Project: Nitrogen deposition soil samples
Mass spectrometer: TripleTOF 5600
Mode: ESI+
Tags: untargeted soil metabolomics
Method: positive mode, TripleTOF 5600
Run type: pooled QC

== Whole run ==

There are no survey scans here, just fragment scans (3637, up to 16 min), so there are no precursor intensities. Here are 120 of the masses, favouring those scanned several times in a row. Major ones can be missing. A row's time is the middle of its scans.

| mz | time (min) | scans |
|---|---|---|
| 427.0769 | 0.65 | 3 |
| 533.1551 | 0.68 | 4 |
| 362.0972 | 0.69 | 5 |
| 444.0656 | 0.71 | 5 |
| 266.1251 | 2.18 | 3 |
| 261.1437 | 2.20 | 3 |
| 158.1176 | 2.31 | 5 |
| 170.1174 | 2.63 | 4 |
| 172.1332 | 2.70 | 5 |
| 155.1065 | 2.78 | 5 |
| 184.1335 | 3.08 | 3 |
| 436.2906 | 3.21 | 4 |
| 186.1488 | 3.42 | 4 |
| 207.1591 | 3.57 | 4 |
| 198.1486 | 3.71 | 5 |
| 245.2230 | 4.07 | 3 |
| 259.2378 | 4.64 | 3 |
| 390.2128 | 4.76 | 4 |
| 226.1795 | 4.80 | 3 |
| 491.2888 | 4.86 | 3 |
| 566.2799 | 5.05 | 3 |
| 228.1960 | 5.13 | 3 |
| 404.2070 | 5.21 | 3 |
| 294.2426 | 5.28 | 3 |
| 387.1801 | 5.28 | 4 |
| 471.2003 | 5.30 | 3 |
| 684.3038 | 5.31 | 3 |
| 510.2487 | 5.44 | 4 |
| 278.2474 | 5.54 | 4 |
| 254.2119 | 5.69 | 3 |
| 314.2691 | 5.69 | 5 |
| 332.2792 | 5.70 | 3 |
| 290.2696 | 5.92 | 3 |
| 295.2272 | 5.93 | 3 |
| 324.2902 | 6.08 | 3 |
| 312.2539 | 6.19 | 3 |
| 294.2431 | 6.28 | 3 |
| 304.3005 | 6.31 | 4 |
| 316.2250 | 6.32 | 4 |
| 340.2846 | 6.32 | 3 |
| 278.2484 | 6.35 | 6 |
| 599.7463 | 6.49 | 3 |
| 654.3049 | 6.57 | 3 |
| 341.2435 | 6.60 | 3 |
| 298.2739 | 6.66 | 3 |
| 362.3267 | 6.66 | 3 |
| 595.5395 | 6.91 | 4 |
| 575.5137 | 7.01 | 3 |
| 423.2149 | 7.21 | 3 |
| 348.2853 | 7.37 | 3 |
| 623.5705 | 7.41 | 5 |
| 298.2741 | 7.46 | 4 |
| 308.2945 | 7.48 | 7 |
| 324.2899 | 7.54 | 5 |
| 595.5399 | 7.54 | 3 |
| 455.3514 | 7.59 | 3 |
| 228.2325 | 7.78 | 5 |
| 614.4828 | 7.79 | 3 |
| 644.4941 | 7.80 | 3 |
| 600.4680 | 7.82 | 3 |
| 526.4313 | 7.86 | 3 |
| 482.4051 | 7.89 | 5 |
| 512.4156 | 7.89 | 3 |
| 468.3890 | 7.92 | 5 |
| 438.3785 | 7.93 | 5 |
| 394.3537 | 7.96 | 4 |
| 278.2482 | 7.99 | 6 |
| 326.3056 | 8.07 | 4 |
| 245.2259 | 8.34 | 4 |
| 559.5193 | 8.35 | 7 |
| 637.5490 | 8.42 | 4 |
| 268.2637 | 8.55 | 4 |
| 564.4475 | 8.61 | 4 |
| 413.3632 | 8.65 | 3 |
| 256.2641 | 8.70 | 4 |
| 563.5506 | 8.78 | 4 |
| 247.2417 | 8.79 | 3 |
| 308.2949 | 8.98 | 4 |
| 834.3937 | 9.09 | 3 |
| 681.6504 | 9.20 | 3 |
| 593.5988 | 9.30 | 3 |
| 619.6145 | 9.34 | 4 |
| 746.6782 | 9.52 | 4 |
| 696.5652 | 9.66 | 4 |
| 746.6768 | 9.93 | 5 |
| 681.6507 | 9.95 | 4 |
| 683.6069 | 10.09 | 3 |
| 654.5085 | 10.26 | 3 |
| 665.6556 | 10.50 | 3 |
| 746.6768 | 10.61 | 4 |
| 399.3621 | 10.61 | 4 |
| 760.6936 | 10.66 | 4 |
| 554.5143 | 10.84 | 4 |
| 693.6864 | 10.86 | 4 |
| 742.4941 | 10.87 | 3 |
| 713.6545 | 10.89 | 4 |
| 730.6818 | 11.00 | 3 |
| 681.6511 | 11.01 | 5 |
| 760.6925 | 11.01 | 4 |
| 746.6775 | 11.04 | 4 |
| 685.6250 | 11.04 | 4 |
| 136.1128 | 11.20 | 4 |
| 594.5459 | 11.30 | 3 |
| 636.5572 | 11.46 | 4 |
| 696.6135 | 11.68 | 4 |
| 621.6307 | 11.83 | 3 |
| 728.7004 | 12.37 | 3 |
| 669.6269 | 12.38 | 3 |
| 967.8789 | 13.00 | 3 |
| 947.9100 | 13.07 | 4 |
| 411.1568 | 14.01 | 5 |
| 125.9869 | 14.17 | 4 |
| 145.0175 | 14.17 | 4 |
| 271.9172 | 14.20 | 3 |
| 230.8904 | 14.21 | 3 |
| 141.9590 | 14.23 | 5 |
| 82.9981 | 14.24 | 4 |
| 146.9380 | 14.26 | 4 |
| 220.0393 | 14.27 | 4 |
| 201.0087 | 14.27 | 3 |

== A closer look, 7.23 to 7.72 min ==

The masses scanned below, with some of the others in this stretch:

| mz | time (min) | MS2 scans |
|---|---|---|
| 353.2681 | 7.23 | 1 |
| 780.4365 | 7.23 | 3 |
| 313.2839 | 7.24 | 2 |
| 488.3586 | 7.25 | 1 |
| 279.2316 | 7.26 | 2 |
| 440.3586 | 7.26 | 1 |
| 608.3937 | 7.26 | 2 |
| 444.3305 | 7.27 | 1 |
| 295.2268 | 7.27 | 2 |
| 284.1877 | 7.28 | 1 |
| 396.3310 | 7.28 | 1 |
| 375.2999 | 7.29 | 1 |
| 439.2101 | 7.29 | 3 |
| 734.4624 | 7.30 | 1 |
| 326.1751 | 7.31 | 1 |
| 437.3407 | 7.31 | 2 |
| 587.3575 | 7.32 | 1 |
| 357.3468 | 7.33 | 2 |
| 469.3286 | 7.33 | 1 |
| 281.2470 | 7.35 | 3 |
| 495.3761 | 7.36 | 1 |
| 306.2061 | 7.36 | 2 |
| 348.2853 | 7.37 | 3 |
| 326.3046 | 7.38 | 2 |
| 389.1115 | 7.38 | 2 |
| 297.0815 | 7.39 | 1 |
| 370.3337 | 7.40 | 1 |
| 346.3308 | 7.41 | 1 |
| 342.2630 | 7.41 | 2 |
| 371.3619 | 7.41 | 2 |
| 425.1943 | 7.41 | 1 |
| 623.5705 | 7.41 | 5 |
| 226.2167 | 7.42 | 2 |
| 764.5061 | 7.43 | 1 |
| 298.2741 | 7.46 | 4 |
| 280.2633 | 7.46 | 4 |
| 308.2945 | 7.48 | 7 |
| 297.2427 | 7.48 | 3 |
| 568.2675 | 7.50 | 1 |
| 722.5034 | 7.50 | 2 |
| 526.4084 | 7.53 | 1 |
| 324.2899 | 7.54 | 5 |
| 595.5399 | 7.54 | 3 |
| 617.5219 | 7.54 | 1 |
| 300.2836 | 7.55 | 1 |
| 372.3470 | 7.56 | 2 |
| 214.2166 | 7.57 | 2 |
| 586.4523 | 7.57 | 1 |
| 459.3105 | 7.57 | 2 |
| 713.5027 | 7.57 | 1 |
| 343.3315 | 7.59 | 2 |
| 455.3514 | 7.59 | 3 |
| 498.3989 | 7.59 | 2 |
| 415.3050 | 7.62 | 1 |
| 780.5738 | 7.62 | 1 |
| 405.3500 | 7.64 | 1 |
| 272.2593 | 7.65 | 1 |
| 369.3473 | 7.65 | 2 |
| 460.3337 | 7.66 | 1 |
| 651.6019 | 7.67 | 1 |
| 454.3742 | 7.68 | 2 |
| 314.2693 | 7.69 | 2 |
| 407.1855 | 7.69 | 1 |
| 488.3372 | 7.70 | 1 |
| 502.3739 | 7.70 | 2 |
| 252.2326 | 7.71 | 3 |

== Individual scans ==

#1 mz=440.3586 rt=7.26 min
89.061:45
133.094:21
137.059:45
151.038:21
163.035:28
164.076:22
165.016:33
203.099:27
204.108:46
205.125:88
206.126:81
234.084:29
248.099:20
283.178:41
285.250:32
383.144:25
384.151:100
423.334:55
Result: Tentative composition C22H50NO7+. This scan alone may not settle the call. Some main peaks are unassigned, so the spectrum may be mixed.

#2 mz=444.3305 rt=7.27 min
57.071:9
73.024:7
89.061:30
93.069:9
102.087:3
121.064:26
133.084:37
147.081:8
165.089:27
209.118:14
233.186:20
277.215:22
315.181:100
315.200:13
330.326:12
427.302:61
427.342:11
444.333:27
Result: Ion formula C24H46NO6+; adduct and structure open. This scan alone may not settle the call.

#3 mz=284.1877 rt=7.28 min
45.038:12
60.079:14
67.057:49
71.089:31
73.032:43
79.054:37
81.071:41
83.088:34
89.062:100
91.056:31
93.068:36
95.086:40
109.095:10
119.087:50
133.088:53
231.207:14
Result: Low-mass fragments fit 119.087 C9H11+, 95.086 C7H11+, 79.054 C6H7+.

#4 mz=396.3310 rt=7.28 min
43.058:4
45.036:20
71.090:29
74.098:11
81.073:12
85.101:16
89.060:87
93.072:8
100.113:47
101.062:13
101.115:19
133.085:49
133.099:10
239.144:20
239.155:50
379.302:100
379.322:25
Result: Tentative composition C20H46NO6+.

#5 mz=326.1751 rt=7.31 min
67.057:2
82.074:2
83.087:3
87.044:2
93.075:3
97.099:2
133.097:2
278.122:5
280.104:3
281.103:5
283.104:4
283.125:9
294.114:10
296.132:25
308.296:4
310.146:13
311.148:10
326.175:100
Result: Low-mass fragments fit 87.044 C4H7O2+, 83.087 C6H11+.

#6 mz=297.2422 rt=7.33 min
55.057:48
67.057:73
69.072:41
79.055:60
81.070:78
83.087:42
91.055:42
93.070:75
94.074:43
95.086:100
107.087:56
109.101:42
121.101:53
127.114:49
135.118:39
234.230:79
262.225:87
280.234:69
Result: Ion formula C18H33O3+; adduct and structure open. Some main peaks are unassigned, so the spectrum may be mixed.

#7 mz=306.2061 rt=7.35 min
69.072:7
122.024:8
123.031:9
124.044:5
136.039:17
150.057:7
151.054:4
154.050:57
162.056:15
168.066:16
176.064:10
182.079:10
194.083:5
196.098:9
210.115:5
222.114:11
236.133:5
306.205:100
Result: Ion C18H28NO3+, likely [M+H]+ of C18H27NO3; structure open.
Chance of each structure for C18H27NO3 [M+H]+: C=CC1(C)CC(C)CC(C)C1c1c(OC)ccn(OC)c1=O 9%; CCC1Oc2ccn(OC)c(=O)c2C2C(C)CC(C)CC12C (in silico) 9%; C=CC1(C)CC(C)CC(C)C1c1c(OC)n(OC)ccc1=O 4%; CCCC1Oc2ccn(O)c(=O)c2C2C(C)CC(C)CC12C (in silico) 3%; other 75%
Peak assignments: 122.024 C6H4NO2+ loss of C12H24O; 123.031 C6H5NO2+•; 136.039 C7H6NO2+ loss of C11H22O; 151.054 C12H7+; 154.050 C7H8NO3+ loss of C11H20; 162.056 C9H8NO2+ loss of C9H20O; 168.066 C8H10NO3+ loss of C10H18; 196.098 C10H14NO3+ loss of C8H14; 222.114 C12H16NO3+ loss of C6H12; 306.205 C18H28NO3+ precursor

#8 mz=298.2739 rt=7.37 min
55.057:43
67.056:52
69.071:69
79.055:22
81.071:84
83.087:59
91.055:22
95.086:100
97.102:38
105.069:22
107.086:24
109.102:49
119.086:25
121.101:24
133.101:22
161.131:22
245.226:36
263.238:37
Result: Ion formula C18H36NO2+; adduct and structure open.
Peak assignments: 79.055 C6H7+; 81.071 C6H9+; 83.087 C6H11+; 91.055 C7H7+; 95.086 C7H11+; 97.102 C7H13+; 105.069 C8H9+; 107.086 C8H11+; 109.102 C8H13+ loss of C10H23NO2; 119.086 C9H11+; 121.101 C9H13+; 133.101 C10H13+; 161.131 C12H17+; 245.226 C18H29+ loss of 2 H2O + NH3; 263.238 C18H31O+ loss of H2O + NH3

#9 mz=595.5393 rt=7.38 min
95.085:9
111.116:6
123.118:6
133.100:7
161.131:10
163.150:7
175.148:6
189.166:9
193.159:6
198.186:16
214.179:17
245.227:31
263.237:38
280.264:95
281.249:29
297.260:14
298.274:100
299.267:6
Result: Ion formula C36H71N2O4+; adduct and structure open.
Peak assignments: 95.085 C7H11+; 111.116 C8H15+; 123.118 C9H15+; 163.150 C12H19+; 175.148 C13H19+; 193.159 C13H21O+; 198.186 C12H24NO+; 245.227 C18H29+; 263.237 C18H31O+; 280.264 C18H34NO+; 281.249 C18H33O2+; 297.260 C22H33+; 298.274 C18H36NO2+; 299.267 C17H35N2O2+

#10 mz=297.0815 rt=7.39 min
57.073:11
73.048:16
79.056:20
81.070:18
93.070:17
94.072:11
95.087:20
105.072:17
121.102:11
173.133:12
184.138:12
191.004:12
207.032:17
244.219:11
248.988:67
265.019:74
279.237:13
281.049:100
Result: Low-mass fragments fit 173.133 C13H17+, 121.102 C9H13+, 95.087 C7H11+, 93.070 C7H9+, 81.070 C6H9+, 79.056 C6H7+.

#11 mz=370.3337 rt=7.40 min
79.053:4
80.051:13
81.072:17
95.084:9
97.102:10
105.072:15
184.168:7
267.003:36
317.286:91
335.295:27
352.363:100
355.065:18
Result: Precursor loses H2O + NH3 to 335.295. Low-mass fragments fit 97.102 C7H13+.

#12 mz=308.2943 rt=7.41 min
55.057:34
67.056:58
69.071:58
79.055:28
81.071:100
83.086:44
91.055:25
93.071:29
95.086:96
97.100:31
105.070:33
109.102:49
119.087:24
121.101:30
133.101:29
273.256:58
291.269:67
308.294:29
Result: Ion formula C20H38NO+; adduct and structure open.
Peak assignments: 69.071 C5H9+; 79.055 C6H7+; 81.071 C6H9+; 83.086 C6H11+; 91.055 C7H7+; 95.086 C7H11+; 97.100 C7H13+; 105.070 C8H9+; 109.102 C8H13+ loss of C12H25NO; 119.087 C9H11+; 121.101 C9H13+ loss of C11H25NO; 133.101 C10H13+; 273.256 C20H33+ loss of H2O + NH3; 291.269 C20H35O+ loss of NH3; 308.294 C20H38NO+ precursor

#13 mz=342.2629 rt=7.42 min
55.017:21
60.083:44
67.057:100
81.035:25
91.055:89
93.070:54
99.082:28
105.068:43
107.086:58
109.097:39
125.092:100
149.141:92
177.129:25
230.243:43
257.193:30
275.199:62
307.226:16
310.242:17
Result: Ion formula C19H36NO4+; adduct and structure open.

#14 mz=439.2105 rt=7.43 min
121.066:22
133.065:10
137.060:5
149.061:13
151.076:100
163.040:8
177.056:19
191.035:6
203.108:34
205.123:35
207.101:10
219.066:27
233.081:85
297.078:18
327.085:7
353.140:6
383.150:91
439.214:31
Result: Ion C26H31O6+, likely [M+H]+ of C26H30O6; structure open.
Peak assignments: 121.066 C8H9O+; 133.065 C9H9O+; 137.060 C8H9O2+; 149.061 C9H9O2+; 151.076 C9H11O2+; 163.040 C9H7O3+; 177.056 C10H9O3+; 191.035 C10H7O4+; 203.108 C13H15O2+; 205.123 C13H17O2+; 207.101 C12H15O3+; 219.066 C12H11O4+; 233.081 C13H13O4+; 297.078 C17H13O5+ loss of C9H18O; 327.085 C18H15O6+ loss of C8H16; 353.140 C21H21O5+ loss of C5H10O; 383.150 C22H23O6+ loss of C4H8; 439.214 C26H31O6+ precursor

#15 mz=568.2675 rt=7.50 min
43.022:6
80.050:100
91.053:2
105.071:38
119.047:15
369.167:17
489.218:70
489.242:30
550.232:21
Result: Low-mass fragments fit 105.071 C8H9+, 80.050 C5H6N+.

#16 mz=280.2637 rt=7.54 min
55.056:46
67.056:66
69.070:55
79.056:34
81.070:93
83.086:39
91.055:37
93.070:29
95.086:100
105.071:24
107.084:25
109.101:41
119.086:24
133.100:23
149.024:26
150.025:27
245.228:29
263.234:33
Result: Ion formula C18H34NO+; adduct and structure open. Class: Fatty Acyls.
Peak assignments: 55.056 C4H7+; 69.070 C5H9+; 81.070 C6H9+ loss of C12H25NO; 83.086 C6H11+ loss of C12H23NO; 91.055 C7H7+; 93.070 C7H9+ loss of C11H25NO; 95.086 C7H11+ loss of C11H23NO; 105.071 C8H9+; 109.101 C8H13+ loss of C10H21NO; 119.086 C9H11+; 245.228 C18H29+ loss of H2O + NH3

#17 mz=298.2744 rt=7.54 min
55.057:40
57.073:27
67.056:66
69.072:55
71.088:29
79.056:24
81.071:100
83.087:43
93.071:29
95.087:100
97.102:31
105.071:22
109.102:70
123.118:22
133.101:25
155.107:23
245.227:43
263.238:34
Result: Ion formula C18H36NO2+; adduct and structure open.
Peak assignments: 93.071 C7H9+; 95.087 C7H11+; 97.102 C7H13+; 105.071 C8H9+; 109.102 C8H13+ loss of C10H23NO2; 123.118 C9H15+ loss of C9H21NO2; 133.101 C10H13+; 155.107 C9H15O2+ loss of C9H21N; 245.227 C18H29+ loss of 2 H2O + NH3; 263.238 C18H31O+ loss of H2O + NH3

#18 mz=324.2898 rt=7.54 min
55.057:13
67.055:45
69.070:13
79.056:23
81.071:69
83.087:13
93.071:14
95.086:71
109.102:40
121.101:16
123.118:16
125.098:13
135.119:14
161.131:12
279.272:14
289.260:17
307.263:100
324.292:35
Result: Ion C20H38NO2+, likely [M+NH4]+ of C20H34O2; structure open.
Peak assignments: 67.055 C5H7+; 69.070 C5H9+; 81.071 C6H9+; 95.086 C7H11+; 109.102 C8H13+; 121.101 C9H13+; 123.118 C9H15+; 307.263 C20H35O2+ loss of NH3; 324.292 C20H38NO2+ precursor

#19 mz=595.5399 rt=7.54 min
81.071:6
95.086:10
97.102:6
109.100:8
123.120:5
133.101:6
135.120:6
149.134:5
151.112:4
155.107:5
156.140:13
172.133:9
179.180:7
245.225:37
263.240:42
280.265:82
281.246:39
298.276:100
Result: Ion formula C36H71N2O4+; adduct and structure open.
Peak assignments: 81.071 C6H9+; 95.086 C7H11+; 97.102 C7H13+; 109.100 C8H13+; 133.101 C10H13+; 149.134 C11H17+; 151.112 C10H15O+; 155.107 C9H15O2+; 172.133 C9H18NO2+; 179.180 C13H23+; 245.225 C18H29+; 280.265 C18H34NO+; 281.246 C18H33O2+; 298.276 C18H36NO2+

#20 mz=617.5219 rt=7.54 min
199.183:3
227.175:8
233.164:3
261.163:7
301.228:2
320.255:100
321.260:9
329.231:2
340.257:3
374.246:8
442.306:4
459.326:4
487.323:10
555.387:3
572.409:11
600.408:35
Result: Tentative composition C36H70N2NaO4+.
Peak assignments: 320.255 C18H35NNaO2+

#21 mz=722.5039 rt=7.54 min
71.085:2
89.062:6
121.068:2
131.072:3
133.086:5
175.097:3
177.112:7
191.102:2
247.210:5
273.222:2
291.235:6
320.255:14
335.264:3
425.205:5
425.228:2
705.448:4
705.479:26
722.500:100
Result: [M+NH4]+ of C37H68O12; a weak lead is CCCCCCCCCc1ccc(OCCOCCOCCOCCOCCOCCOCCOCCOCCOCCOCCO)cc1 or something close to it.
Chance of each structure for C37H68O12 [M+NH4]+: CCCCCCCCCc1ccc(OCCOCCOCCOCCOCCOCCOCCOCCOCCOCCOCCO)cc1 33%; CCCCCCC(C)(C)c1ccc(OCCOCCOCCOCCOCCOCCOCCOCCOCCOCCOCCO)cc1 22%; CCC(C)CCC(CC)c1ccc(OCCOCCOCCOCCOCCOCCOCCOCCOCCOCCOCCO)cc1 4%; CCCCCC(C)(CC)c1ccc(OCCOCCOCCOCCOCCOCCOCCOCCOCCOCCOCCO)cc1 4%; other 37%
Peak assignments: 71.085 C5H11+; 133.086 C6H13O3+; 175.097 C8H15O4+; 177.112 C8H17O4+; 273.222 C19H29O+; 425.205 C18H33O11+; 705.479 C37H69O12+ loss of NH3; 722.500 C37H72NO12+ precursor

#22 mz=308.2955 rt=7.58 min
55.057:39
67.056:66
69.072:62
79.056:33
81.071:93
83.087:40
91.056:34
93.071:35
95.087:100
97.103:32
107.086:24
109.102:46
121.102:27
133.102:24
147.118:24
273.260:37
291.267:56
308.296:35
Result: Ion formula C20H38NO+; adduct and structure open.
Peak assignments: 79.056 C6H7+; 81.071 C6H9+; 93.071 C7H9+; 107.086 C8H11+; 109.102 C8H13+ loss of C12H25NO; 121.102 C9H13+ loss of C11H25NO; 133.102 C10H13+; 147.118 C11H15+; 273.260 C20H33+ loss of H2O + NH3; 291.267 C20H35O+ loss of NH3; 308.296 C20H38NO+ precursor

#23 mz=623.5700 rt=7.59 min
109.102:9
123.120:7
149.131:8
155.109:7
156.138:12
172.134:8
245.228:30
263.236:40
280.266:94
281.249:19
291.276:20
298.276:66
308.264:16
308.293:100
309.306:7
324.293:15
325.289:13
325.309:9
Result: Low-mass fragments fit 172.134 C9H18NO2+, 109.102 C8H13+.

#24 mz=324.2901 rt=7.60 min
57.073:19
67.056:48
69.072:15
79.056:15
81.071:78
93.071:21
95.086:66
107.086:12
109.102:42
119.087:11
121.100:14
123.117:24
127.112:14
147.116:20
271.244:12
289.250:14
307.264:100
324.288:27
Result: Ion formula C20H38NO2+; adduct and structure open.
Peak assignments: 81.071 C6H9+; 93.071 C7H9+; 95.086 C7H11+; 107.086 C8H11+; 109.102 C8H13+; 119.087 C9H11+; 121.100 C9H13+; 123.117 C9H15+; 127.112 C8H15O+ loss of C12H23NO; 147.116 C11H15+; 271.244 C20H31+ loss of 2 H2O + NH3; 307.264 C20H35O2+ loss of NH3; 324.288 C20H38NO2+ precursor

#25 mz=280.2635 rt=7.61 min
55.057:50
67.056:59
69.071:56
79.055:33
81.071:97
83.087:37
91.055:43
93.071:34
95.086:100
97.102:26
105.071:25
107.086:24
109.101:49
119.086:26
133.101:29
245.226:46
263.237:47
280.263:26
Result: Ion formula C18H34NO+; adduct and structure open.
Peak assignments: 79.055 C6H7+; 81.071 C6H9+ loss of C12H25NO; 91.055 C7H7+; 93.071 C7H9+ loss of C11H25NO; 95.086 C7H11+ loss of C11H23NO; 97.102 C7H13+ loss of C11H21NO; 105.071 C8H9+; 107.086 C8H11+ loss of C10H23NO; 109.101 C8H13+ loss of C10H21NO; 119.086 C9H11+; 133.101 C10H13+; 245.226 C18H29+ loss of H2O + NH3; 263.237 C18H31O+ loss of NH3; 280.263 C18H34NO+ precursor

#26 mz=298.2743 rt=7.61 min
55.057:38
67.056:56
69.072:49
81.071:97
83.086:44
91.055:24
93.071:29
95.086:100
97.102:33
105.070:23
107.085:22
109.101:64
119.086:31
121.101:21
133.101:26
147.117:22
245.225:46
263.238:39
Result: Ion formula C18H36NO2+; adduct and structure open.
Peak assignments: 81.071 C6H9+; 83.086 C6H11+; 91.055 C7H7+; 93.071 C7H9+; 95.086 C7H11+; 97.102 C7H13+; 105.070 C8H9+; 107.085 C8H11+; 109.101 C8H13+ loss of C10H23NO2; 119.086 C9H11+; 121.101 C9H13+; 133.101 C10H13+; 147.117 C11H15+; 245.225 C18H29+ loss of 2 H2O + NH3; 263.238 C18H31O+ loss of H2O + NH3

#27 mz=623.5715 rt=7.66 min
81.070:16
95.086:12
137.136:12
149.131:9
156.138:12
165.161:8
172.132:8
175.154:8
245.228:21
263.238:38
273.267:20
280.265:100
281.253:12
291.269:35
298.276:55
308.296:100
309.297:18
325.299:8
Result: Low-mass fragments fit 95.086 C7H11+, 81.070 C6H9+.

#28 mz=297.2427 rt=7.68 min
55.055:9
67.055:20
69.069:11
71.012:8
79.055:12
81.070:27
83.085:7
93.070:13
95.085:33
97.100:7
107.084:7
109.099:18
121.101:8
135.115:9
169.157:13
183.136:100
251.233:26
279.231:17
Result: Ion formula C18H33O3+; adduct and structure open.

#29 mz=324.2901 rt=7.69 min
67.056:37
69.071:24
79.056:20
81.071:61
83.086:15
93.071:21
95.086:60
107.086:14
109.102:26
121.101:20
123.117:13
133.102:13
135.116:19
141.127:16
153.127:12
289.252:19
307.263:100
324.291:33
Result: Ion C20H38NO2+, likely [M+NH4]+ of C20H34O2; structure open.
Peak assignments: 83.086 C6H11+; 93.071 C7H9+; 95.086 C7H11+; 107.086 C8H11+; 109.102 C8H13+; 121.101 C9H13+; 123.117 C9H15+; 133.102 C10H13+; 135.116 C10H15+ loss of C10H23NO2; 141.127 C9H17O+ loss of C11H21NO; 153.127 C10H17O+ loss of C10H21NO; 289.252 C20H33O+ loss of H2O + NH3; 307.263 C20H35O2+ loss of NH3; 324.291 C20H38NO2+ precursor

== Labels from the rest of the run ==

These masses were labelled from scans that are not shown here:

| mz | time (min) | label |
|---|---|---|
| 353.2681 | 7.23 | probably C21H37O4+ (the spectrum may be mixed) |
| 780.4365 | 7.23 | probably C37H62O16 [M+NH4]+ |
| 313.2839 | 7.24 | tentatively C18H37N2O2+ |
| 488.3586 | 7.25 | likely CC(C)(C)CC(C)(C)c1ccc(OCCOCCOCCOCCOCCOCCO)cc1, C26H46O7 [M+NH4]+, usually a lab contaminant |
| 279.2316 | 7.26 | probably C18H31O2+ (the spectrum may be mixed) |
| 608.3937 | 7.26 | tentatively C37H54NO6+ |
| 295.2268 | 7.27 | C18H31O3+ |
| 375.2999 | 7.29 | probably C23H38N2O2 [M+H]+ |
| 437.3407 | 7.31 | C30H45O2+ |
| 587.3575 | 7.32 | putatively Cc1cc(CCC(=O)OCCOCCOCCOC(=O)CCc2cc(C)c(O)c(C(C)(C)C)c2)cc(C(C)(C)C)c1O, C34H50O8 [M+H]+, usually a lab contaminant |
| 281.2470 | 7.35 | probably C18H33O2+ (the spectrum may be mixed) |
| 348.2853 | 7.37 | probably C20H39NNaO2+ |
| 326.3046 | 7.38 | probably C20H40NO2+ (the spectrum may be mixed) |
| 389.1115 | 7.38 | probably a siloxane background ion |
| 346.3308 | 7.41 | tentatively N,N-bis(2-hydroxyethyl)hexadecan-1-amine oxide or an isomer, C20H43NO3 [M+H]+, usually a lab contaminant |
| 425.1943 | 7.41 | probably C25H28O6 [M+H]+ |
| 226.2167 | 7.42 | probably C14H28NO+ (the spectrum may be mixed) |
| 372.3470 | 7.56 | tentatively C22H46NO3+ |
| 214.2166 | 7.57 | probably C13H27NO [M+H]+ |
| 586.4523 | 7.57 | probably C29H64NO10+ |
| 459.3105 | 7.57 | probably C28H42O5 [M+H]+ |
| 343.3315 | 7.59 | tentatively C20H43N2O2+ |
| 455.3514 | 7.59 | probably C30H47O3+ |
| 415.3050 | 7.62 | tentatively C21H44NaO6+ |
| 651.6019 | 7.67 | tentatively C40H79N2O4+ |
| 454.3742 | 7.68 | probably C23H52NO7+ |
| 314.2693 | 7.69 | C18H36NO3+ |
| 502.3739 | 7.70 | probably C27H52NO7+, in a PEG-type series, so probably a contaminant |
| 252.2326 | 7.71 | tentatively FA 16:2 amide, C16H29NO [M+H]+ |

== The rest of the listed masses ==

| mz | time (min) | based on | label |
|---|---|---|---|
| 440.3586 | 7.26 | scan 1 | tentatively C22H50NO7+ (the spectrum may be mixed) |
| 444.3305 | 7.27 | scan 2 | probably C24H46NO6+ |
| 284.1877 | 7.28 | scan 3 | unknown |
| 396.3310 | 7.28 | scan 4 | tentatively C20H46NO6+ |
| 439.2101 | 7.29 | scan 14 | probably C26H30O6 [M+H]+ |
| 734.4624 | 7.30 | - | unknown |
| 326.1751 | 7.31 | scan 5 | unknown |
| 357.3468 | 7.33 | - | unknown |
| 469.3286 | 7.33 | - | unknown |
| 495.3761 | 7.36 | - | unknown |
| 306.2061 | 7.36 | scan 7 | probably C18H27NO3 [M+H]+ |
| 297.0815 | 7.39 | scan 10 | unknown |
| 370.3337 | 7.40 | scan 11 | unknown |
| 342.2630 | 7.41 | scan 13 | probably C19H36NO4+ |
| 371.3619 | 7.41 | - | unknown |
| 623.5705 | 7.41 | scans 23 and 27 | unknown |
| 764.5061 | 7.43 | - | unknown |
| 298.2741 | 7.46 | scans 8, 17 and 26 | C18H36NO2+ |
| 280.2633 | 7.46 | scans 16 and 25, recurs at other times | C18H34NO+ (perhaps background, or a peak's tail) |
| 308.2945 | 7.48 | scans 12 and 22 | C20H38NO+ |
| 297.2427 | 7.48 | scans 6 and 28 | probably C18H33O3+ (the spectrum may be mixed) |
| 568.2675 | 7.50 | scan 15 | unknown |
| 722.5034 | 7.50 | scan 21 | tentatively CCCCCCCCCc1ccc(OCCOCCOCCOCCOCCOCCOCCOCCOCCOCCOCCO)cc1 or an isomer, C37H68O12 [M+NH4]+, usually a lab contaminant |
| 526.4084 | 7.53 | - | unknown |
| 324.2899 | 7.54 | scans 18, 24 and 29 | probably C20H34O2 [M+NH4]+ |
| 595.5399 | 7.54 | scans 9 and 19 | C36H71N2O4+ |
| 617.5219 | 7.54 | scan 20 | tentatively C36H70N2NaO4+ |
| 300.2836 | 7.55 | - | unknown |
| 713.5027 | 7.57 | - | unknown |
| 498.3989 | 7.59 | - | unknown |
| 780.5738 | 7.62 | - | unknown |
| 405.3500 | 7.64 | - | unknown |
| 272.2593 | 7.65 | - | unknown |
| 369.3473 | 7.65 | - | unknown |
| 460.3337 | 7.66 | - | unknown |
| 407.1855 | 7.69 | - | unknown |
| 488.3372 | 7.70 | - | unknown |